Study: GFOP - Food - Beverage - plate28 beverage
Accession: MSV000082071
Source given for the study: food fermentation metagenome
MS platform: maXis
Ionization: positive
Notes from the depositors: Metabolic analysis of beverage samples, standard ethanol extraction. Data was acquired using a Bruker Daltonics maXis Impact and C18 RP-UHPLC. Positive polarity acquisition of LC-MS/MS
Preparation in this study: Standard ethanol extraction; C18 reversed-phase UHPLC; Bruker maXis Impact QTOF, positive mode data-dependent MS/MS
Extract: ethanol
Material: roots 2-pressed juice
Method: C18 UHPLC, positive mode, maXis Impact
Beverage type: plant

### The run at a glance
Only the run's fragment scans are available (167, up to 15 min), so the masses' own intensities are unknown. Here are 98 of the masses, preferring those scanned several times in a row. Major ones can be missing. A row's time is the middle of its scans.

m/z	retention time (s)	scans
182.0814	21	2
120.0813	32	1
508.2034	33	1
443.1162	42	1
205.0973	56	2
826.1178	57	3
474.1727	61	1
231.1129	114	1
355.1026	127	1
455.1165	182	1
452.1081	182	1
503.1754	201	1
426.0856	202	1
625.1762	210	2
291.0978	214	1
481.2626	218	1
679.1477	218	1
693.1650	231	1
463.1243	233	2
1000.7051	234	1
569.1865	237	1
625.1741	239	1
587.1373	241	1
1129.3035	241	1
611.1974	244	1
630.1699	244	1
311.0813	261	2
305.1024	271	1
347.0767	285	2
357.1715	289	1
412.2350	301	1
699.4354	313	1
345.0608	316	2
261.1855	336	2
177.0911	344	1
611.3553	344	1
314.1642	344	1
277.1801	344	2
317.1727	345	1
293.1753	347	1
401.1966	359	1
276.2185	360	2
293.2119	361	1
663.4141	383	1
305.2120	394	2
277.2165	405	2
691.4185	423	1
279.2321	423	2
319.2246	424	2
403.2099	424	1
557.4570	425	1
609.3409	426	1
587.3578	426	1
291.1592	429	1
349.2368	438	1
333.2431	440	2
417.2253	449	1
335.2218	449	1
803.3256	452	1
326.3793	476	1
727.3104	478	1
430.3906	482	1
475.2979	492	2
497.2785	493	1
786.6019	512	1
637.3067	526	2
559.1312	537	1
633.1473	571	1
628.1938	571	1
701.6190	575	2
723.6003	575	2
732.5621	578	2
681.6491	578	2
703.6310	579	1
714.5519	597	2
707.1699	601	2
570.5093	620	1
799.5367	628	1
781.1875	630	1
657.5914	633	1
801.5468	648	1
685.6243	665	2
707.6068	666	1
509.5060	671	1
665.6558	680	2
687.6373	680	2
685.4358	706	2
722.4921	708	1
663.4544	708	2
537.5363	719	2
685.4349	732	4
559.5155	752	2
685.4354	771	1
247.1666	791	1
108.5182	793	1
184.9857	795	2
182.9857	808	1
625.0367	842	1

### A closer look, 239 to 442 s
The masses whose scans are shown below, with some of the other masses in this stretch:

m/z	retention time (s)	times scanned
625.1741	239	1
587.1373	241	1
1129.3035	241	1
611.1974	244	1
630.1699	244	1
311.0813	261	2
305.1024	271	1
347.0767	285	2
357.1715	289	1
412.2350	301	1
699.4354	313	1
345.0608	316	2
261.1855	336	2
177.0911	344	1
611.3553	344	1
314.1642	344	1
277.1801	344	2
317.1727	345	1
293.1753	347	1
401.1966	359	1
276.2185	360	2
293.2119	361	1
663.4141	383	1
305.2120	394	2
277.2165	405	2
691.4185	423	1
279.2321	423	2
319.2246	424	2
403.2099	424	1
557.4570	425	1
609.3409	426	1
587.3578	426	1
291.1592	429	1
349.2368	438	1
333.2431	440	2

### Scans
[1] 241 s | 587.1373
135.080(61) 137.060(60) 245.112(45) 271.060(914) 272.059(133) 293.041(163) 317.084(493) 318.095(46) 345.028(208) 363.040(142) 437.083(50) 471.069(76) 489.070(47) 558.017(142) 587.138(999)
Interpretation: Ion C26H28NaO14+, likely [M+Na]+ of C26H28O14; structure open. Confidence 0.97.
Peak formulas, by exact mass:
135.080 C9H11O+
137.060 C8H9O2+
271.060 C15H11O5+
317.084 C11H18NaO9+
587.138 C26H28NaO14+ (precursor)

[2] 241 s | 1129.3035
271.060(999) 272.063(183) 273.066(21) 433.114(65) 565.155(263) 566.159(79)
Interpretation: Elutes with scan 1, and together they fit one molecule, C26H28O14, as [M+Na]+ there and [2M+H]+ here. The ion is then C52H57O28+.
Structure candidates for C26H28O14 [2M+H]+, most likely first:
Apiin, O=c1cc(-c2ccc(O)cc2)oc2cc(OC3OC(CO)C(O)C(O)C3OC3OCC(O)(CO)C3O)cc(O)c12 17%
other 83%
Peak formulas, by exact mass:
271.060 C15H11O5+
433.114 C21H21O10+

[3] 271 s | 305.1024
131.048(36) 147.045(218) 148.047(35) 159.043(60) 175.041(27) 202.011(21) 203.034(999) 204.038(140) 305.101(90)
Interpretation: [M+H]+ of Oxypeucedanin (C16H16O6); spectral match. OC(COc1c2ccoc2cc2oc(=O)ccc12)C(C)(C)O.
Peak formulas, by exact mass:
147.045 C9H7O2+ (loss of C7H10O4)
203.034 C11H7O4+ from *Oc1c2ccoc2cc2oc(=O)ccc12
305.101 C16H17O6+ (precursor)

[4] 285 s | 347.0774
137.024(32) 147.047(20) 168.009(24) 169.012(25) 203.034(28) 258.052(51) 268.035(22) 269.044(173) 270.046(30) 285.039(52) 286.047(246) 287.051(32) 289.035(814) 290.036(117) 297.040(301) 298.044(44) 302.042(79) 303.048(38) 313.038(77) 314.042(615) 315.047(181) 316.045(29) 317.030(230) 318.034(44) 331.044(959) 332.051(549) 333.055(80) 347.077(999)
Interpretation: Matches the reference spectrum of Axillarin. Formula C17H14O8, ion [M+H]+, structure COc1c(O)cc2oc(-c3ccc(O)c(O)c3)c(OC)c(=O)c2c1O.
Peak formulas, by exact mass:
137.024 C7H5O3+
203.034 C11H7O4+ (loss of C6H8O4)
286.047 C15H10O6+•
289.035 C14H9O7+ (loss of C3H6O)
297.040 C16H9O6+
314.042 C16H10O7+•
317.030 C15H9O8+ (loss of C2H6)
331.044 C16H11O8+ (loss of CH4)
347.077 C17H15O8+ (precursor)

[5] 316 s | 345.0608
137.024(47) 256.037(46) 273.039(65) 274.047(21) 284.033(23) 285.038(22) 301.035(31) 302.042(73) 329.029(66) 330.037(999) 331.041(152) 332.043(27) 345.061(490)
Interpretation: Ion C17H13O8+, likely [M+H]+ of C17H12O8; structure open. Confidence 0.98.
Structure candidates for C17H12O8 [M+H]+, most likely first:
5,3',4'-Trihydroxy-3-methoxy-6,7-methylenedioxyflavone, COc1c(-c2ccc(O)c(O)c2)oc2cc3c(c(O)c2c1=O)OCO3 48%
Wharangin, COc1c(-c2ccc(O)c(O)c2)oc2c3c(cc(O)c2c1=O)OCO3 6%
other 46%
Peak formulas, by exact mass:
137.024 C7H5O3+
273.039 C14H9O6+ (loss of C3H4O2)
329.029 C16H9O8+ (loss of CH4)
330.037 C16H10O8+•
345.061 C17H13O8+ (precursor)

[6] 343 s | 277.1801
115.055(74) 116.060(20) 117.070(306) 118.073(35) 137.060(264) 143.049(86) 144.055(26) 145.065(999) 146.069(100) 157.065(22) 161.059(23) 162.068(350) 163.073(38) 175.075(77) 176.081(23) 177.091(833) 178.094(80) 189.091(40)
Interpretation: 6-Gingerol, C17H26O4, [M+H-H2O]+, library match (level 2). SMILES CCCCCC(O)CC(=O)CCc1ccc(O)c(OC)c1.
Peak formulas, by exact mass:
115.055 C9H7+ (loss of C8H18O3)
117.070 C9H9+ (loss of C8H16O3)
137.060 C8H9O2+ (loss of C9H16O)
143.049 C10H7O+
145.065 C10H9O+ (loss of C7H16O2)
162.068 C10H10O2+•
175.075 C11H11O2+ (loss of C6H14O)
177.091 C11H13O2+ (loss of C6H12O)
189.091 C12H13O2+ (loss of C5H12O)

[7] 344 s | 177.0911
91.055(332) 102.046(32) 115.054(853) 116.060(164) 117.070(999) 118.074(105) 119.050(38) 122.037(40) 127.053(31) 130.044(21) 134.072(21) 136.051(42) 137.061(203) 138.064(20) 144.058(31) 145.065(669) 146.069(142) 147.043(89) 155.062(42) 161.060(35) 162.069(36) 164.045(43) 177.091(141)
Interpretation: Composition C11H13O2+; not identified further. Confidence 1.00.
Structure candidates for C11H12O2 [M+H]+, most likely first:
4-buta-1,3-dienyl-2-methoxyphenol, C=CC=Cc1ccc(O)c(OC)c1 11%
other 89%
Peak formulas, by exact mass:
91.055 C7H7+ (loss of C4H6O2)
115.054 C9H7+ (loss of C2H6O2)
117.070 C9H9+ (loss of C2H4O2)
137.061 C8H9O2+ (loss of C3H4)
145.065 C10H9O+ (loss of CH4O)
177.091 C11H13O2+ (precursor)

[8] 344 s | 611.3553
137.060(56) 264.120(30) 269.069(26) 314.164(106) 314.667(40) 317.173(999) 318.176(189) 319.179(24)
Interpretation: Appears at about the same time as scan 6, and the two masses fit one molecule, C17H26O4, as [M+H-H2O]+ there and [2M+Na]+ here. The ion is then C34H52NaO8+.
Peak formulas, by exact mass:
137.060 C8H9O2+
317.173 C17H26NaO4+

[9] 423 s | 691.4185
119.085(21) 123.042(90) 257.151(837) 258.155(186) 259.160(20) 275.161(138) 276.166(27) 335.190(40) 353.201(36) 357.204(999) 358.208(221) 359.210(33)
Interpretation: Best ion formula, uncertain: C40H60NaO8+. Confidence 0.82.
Peak formulas, by exact mass:
123.042 C5H8NaO2+
257.151 C15H22NaO2+
275.161 C15H24NaO3+
357.204 C20H30NaO4+

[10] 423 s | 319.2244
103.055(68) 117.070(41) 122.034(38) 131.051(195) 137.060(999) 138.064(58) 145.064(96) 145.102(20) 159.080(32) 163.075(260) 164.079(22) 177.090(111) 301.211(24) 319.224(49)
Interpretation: Ion C20H31O3+, likely [M+H]+ of C20H30O3; structure open. Confidence 0.75.
Structure candidates for C20H30O3 [M+H]+, most likely first:
1-(4-hydroxy-3-methoxyphenyl)-11-methyldodec-9-en-3-one, COc1cc(CCC(=O)CCCCCC=CC(C)C)ccc1O 12%
1-(4-hydroxy-3-methoxyphenyl)-11-methyldodec-8-en-3-one, COc1cc(CCC(=O)CCCCC=CCC(C)C)ccc1O 6%
1-(4-hydroxy-3-methoxyphenyl)-10-methyldodec-8-en-3-one, CCC(C)C=CCCCCC(=O)CCc1ccc(O)c(OC)c1 6%
other 76%
Peak formulas, by exact mass:
103.055 C8H7+
117.070 C9H9+
137.060 C8H9O2+ (loss of C12H22O)
145.064 C10H9O+ (loss of C10H22O2)
163.075 C10H11O2+ (loss of C10H20O)
319.224 C20H31O3+ (precursor)

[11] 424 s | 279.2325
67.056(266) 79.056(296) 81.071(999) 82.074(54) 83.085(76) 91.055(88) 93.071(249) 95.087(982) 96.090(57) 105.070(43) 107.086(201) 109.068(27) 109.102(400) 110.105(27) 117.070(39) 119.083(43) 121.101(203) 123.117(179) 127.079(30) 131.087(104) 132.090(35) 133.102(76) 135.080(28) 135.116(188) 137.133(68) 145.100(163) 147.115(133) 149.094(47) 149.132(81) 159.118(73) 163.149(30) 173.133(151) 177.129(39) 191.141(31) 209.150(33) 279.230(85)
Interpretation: By mass alone: 137.133 C10H17+, 123.117 C9H15+, 121.101 C9H13+, 93.071 C7H9+, 83.085 C6H11+. No formula scored well. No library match.

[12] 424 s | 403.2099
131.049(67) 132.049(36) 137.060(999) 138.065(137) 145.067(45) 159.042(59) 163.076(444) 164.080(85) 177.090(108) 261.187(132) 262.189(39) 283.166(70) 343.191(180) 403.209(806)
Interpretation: Likely Diacetoxy-6-gingerdiol, CCCCCC(CC(CCc1ccc(O)c(OC)c1)OC(C)=O)OC(C)=O or a close isomer (C21H32O6, [M+Na]+). Confidence 0.77.
Peak formulas, by exact mass:
131.049 C9H7O+
137.060 C8H9O2+
159.042 C8H8NaO2+
163.076 C10H11O2+
177.090 C9H14NaO2+
343.191 C21H27O4+
403.209 C21H32NaO6+ (precursor)

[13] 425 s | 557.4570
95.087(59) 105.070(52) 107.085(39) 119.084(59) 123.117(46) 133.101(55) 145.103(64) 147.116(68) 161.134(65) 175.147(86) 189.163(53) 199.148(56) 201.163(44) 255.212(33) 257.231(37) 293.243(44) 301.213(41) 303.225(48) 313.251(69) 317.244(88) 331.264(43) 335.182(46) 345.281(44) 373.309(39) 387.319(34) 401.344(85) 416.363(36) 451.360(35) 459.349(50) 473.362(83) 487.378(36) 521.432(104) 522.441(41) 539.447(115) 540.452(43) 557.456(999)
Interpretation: Composition C36H61O4+; not identified further.

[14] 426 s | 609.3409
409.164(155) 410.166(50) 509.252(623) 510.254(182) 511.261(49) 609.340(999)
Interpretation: Best ion formula, uncertain: C34H50NaO8+. Confidence 0.61.
Structure candidates for C34H50O8 [M+Na]+, most likely first:
CCCCCC(O)CC(=O)CCc1cc(OC)c(O)c(-c2cc(CCC(=O)CC(O)CCCCC)cc(OC)c2O)c1 11%
CCCCCC(O)CC(=O)CCc1cc(OC)c(O)cc1-c1cc(O)c(OC)cc1CCC(=O)CC(O)CCCCC 3%
other 86%
Peak formulas, by exact mass:
409.164 C22H26NaO6+
509.252 C28H38NaO7+ (loss of C6H12O)
609.340 C34H50NaO8+ (precursor)

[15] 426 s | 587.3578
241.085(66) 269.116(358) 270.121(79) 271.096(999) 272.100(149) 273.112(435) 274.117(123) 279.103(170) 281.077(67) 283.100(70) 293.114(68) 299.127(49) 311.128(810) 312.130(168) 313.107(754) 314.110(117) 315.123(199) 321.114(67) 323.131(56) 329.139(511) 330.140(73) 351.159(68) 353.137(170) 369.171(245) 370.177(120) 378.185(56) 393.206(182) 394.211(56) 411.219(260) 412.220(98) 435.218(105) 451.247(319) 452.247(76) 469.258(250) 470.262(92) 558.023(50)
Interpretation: [M+H]+ of C34H50O8; best candidate, uncertain: CCCCCC(O)CC(=O)CCc1cc(OC)c(O)c(-c2cc(CCC(=O)CC(O)CCCCC)cc(OC)c2O)c1. Confidence 0.56.
Structure candidates for C34H50O8 [M+H]+, most likely first:
CCCCCC(O)CC(=O)CCc1cc(OC)c(O)c(-c2cc(CCC(=O)CC(O)CCCCC)cc(OC)c2O)c1 56%
CCCCCC(O)CC(=O)CCc1cc(OC)c(O)cc1-c1cc(O)c(OC)cc1CCC(=O)CC(O)CCCCC 10%
other 34%
Peak formulas, by exact mass:
271.096 C16H15O4+
273.112 C16H17O4+
279.103 C18H15O3+
311.128 C19H19O4+
313.107 C18H17O5+
315.123 C18H19O5+
321.114 C20H17O4+
329.139 C19H21O5+
369.171 C22H25O5+
411.219 C25H31O5+ (loss of C9H20O3)
469.258 C28H37O6+ (loss of C6H14O2)

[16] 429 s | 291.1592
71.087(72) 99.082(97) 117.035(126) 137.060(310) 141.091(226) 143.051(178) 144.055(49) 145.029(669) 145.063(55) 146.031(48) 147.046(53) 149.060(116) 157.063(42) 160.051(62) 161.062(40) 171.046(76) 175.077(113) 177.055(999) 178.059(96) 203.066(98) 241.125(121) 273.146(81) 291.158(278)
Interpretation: By mass alone: 141.091 C8H13O2+, 137.060 C8H9O2+. No formula scored well. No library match.

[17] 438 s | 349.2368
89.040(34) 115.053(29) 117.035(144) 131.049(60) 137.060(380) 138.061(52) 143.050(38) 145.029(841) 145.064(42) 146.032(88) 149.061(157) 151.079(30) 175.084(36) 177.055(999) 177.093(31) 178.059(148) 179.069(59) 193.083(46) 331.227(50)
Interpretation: Ion C21H33O4+, likely [M+H]+ of C21H32O4; structure open. Confidence 0.95.
Structure candidates for C21H32O4 [M+H]+, most likely first:
5-hydroxy-1-(4-hydroxy-3-methoxyphenyl)tetradec-1-en-3-one, CCCCCCCCCC(O)CC(=O)C=Cc1ccc(O)c(OC)c1 (in silico) 7%
undecyl 3-(4-hydroxy-3-methoxyphenyl)prop-2-enoate, CCCCCCCCCCCOC(=O)C=Cc1ccc(O)c(OC)c1 3%
other 90%
Peak formulas, by exact mass:
117.035 C8H5O+
131.049 C9H7O+
137.060 C8H9O2+
145.029 C9H5O2+
145.064 C10H9O+
149.061 C9H9O2+
177.055 C10H9O3+ (loss of C11H24O)
331.227 C21H31O3+ (loss of H2O)

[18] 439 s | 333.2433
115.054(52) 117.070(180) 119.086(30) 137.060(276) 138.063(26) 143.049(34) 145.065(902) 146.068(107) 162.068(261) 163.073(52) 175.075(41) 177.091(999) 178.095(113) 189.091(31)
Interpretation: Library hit: 10-Gingerol; C21H34O4; [M+H-H2O]+; CCCCCCCCCC(O)CC(=O)CCc1ccc(O)c(OC)c1. Chain, branch and double-bond positions are not determined.
Peak formulas, by exact mass:
117.070 C9H9+
137.060 C8H9O2+ (loss of C13H24O)
145.065 C10H9O+ (loss of C11H24O2)
162.068 C10H10O2+•
177.091 C11H13O2+ (loss of C10H20O)

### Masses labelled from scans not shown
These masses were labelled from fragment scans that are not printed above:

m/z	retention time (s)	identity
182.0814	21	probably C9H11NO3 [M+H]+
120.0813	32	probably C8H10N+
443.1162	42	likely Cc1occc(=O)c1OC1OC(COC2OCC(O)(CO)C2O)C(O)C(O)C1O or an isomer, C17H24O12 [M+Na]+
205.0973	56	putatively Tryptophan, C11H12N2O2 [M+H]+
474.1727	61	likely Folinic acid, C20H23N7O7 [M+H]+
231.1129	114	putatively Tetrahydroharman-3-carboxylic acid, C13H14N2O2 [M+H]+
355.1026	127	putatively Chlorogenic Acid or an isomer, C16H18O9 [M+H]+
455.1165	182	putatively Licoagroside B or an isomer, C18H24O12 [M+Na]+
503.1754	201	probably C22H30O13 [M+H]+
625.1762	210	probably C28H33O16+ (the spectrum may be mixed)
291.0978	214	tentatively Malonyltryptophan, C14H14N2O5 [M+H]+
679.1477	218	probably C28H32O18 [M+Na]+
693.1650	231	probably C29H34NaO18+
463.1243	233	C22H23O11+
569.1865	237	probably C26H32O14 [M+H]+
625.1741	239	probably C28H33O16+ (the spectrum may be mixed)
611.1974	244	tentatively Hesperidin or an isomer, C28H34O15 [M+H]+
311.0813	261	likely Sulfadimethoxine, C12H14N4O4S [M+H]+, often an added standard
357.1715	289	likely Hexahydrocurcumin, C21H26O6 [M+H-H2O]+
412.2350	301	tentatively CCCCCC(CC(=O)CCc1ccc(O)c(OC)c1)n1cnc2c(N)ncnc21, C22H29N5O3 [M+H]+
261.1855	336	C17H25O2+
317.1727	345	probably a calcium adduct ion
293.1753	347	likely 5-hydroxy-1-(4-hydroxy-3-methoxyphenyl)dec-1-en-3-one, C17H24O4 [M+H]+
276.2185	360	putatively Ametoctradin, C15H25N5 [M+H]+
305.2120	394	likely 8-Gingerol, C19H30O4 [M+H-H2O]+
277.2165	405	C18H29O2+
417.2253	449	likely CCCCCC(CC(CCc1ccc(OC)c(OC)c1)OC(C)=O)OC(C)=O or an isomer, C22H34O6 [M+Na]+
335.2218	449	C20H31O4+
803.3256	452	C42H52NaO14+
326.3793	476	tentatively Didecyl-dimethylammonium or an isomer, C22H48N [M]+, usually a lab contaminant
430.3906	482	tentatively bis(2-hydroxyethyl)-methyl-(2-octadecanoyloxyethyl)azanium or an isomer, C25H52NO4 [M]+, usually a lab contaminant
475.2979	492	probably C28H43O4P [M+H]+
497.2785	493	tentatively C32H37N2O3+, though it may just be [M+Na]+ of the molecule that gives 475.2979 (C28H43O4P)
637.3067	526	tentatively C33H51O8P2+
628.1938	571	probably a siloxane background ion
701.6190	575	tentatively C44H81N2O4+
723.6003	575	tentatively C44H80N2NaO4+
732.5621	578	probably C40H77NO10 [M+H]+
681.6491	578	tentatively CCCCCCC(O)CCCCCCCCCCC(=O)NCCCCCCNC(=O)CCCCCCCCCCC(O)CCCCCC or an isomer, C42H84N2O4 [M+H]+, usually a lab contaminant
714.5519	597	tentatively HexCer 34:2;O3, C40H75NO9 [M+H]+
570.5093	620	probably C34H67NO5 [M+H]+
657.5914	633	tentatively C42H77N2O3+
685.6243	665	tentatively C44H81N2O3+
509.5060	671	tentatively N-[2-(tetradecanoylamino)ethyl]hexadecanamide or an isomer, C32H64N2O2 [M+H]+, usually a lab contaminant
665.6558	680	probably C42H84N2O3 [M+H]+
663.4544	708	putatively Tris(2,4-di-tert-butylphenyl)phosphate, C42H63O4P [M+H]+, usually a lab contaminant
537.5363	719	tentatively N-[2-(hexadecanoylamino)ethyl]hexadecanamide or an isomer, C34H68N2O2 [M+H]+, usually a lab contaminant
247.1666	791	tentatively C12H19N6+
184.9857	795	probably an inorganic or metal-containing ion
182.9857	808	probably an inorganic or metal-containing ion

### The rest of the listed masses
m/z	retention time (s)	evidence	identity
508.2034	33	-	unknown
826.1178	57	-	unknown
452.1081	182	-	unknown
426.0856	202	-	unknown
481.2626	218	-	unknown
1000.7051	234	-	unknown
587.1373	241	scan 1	probably C26H28O14 [M+Na]+
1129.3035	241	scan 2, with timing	probably [2M+H]+ of the molecule that gives 587.1373 (C26H28O14)
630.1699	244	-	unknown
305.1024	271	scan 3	putatively Oxypeucedanin, C16H16O6 [M+H]+
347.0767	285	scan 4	putatively Axillarin, C17H14O8 [M+H]+
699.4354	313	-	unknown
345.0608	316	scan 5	probably C17H12O8 [M+H]+
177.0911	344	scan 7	C11H13O2+
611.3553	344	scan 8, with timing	probably [2M+Na]+ of the molecule that gives 277.1801 (putatively 6-Gingerol)
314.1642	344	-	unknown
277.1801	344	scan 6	putatively 6-Gingerol, C17H26O4 [M+H-H2O]+
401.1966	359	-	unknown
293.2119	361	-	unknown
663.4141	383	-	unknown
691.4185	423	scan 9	tentatively C40H60NaO8+
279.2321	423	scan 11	unknown
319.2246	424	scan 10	probably C20H30O3 [M+H]+
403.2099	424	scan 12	likely Diacetoxy-6-gingerdiol or an isomer, C21H32O6 [M+Na]+
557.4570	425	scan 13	probably C36H61O4+
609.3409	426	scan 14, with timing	probably [M+Na]+ of the molecule that gives 587.3578 (C34H50O8)
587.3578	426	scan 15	tentatively CCCCCC(O)CC(=O)CCc1cc(OC)c(O)c(-c2cc(CCC(=O)CC(O)CCCCC)cc(OC)c2O)c1, C34H50O8 [M+H]+
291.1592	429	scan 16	unknown
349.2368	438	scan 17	probably C21H32O4 [M+H]+
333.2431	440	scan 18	putatively 10-Gingerol or an isomer, C21H34O4 [M+H-H2O]+
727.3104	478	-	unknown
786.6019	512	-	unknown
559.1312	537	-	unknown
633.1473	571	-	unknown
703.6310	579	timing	probably [M+Na]+ of the molecule that gives 681.6491 (C42H84N2O4), usually a lab contaminant
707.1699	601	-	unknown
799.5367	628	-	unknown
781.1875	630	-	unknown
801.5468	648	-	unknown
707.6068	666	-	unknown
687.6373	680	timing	probably [M+Na]+ of the molecule that gives 665.6558 (C42H84N2O3)
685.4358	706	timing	probably [M+Na]+ of the molecule that gives 663.4544 (putatively Tris(2,4-di-tert-butylphenyl)phosphate), usually a lab contaminant
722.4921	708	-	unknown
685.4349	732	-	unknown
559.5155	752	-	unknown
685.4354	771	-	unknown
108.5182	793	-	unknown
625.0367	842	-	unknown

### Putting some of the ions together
- At 241 s, 2 masses probably come from one molecule, C26H28O14: 587.1373 [M+Na]+ and 1129.3035 [2M+H]+.
- At 344 s, 2 masses probably come from one molecule, putatively 6-Gingerol (C17H26O4): 277.1801 [M+H-H2O]+ and 611.3553 [2M+Na]+.
- At 426 s, 2 masses probably come from one molecule, tentatively CCCCCC(O)CC(=O)CCc1cc(OC)c(O)c(-c2cc(CCC(=O)CC(O)CCCCC)cc(OC)c2O)c1 (C34H50O8): 587.3578 [M+H]+ and 609.3409 [M+Na]+.
- At 578 s, 2 masses probably come from one molecule, tentatively CCCCCCC(O)CCCCCCCCCCC(=O)NCCCCCCNC(=O)CCCCCCCCCCC(O)CCCCCC or an isomer (C42H84N2O4), usually a lab contaminant: 681.6491 [M+H]+ and 703.6310 [M+Na]+.
- At 680 s, 2 masses probably come from one molecule, C42H84N2O3: 665.6558 [M+H]+ and 687.6373 [M+Na]+.
- At 708 s, 2 masses probably come from one molecule, putatively Tris(2,4-di-tert-butylphenyl)phosphate (C42H63O4P), usually a lab contaminant: 663.4544 [M+H]+ and 685.4358 [M+Na]+.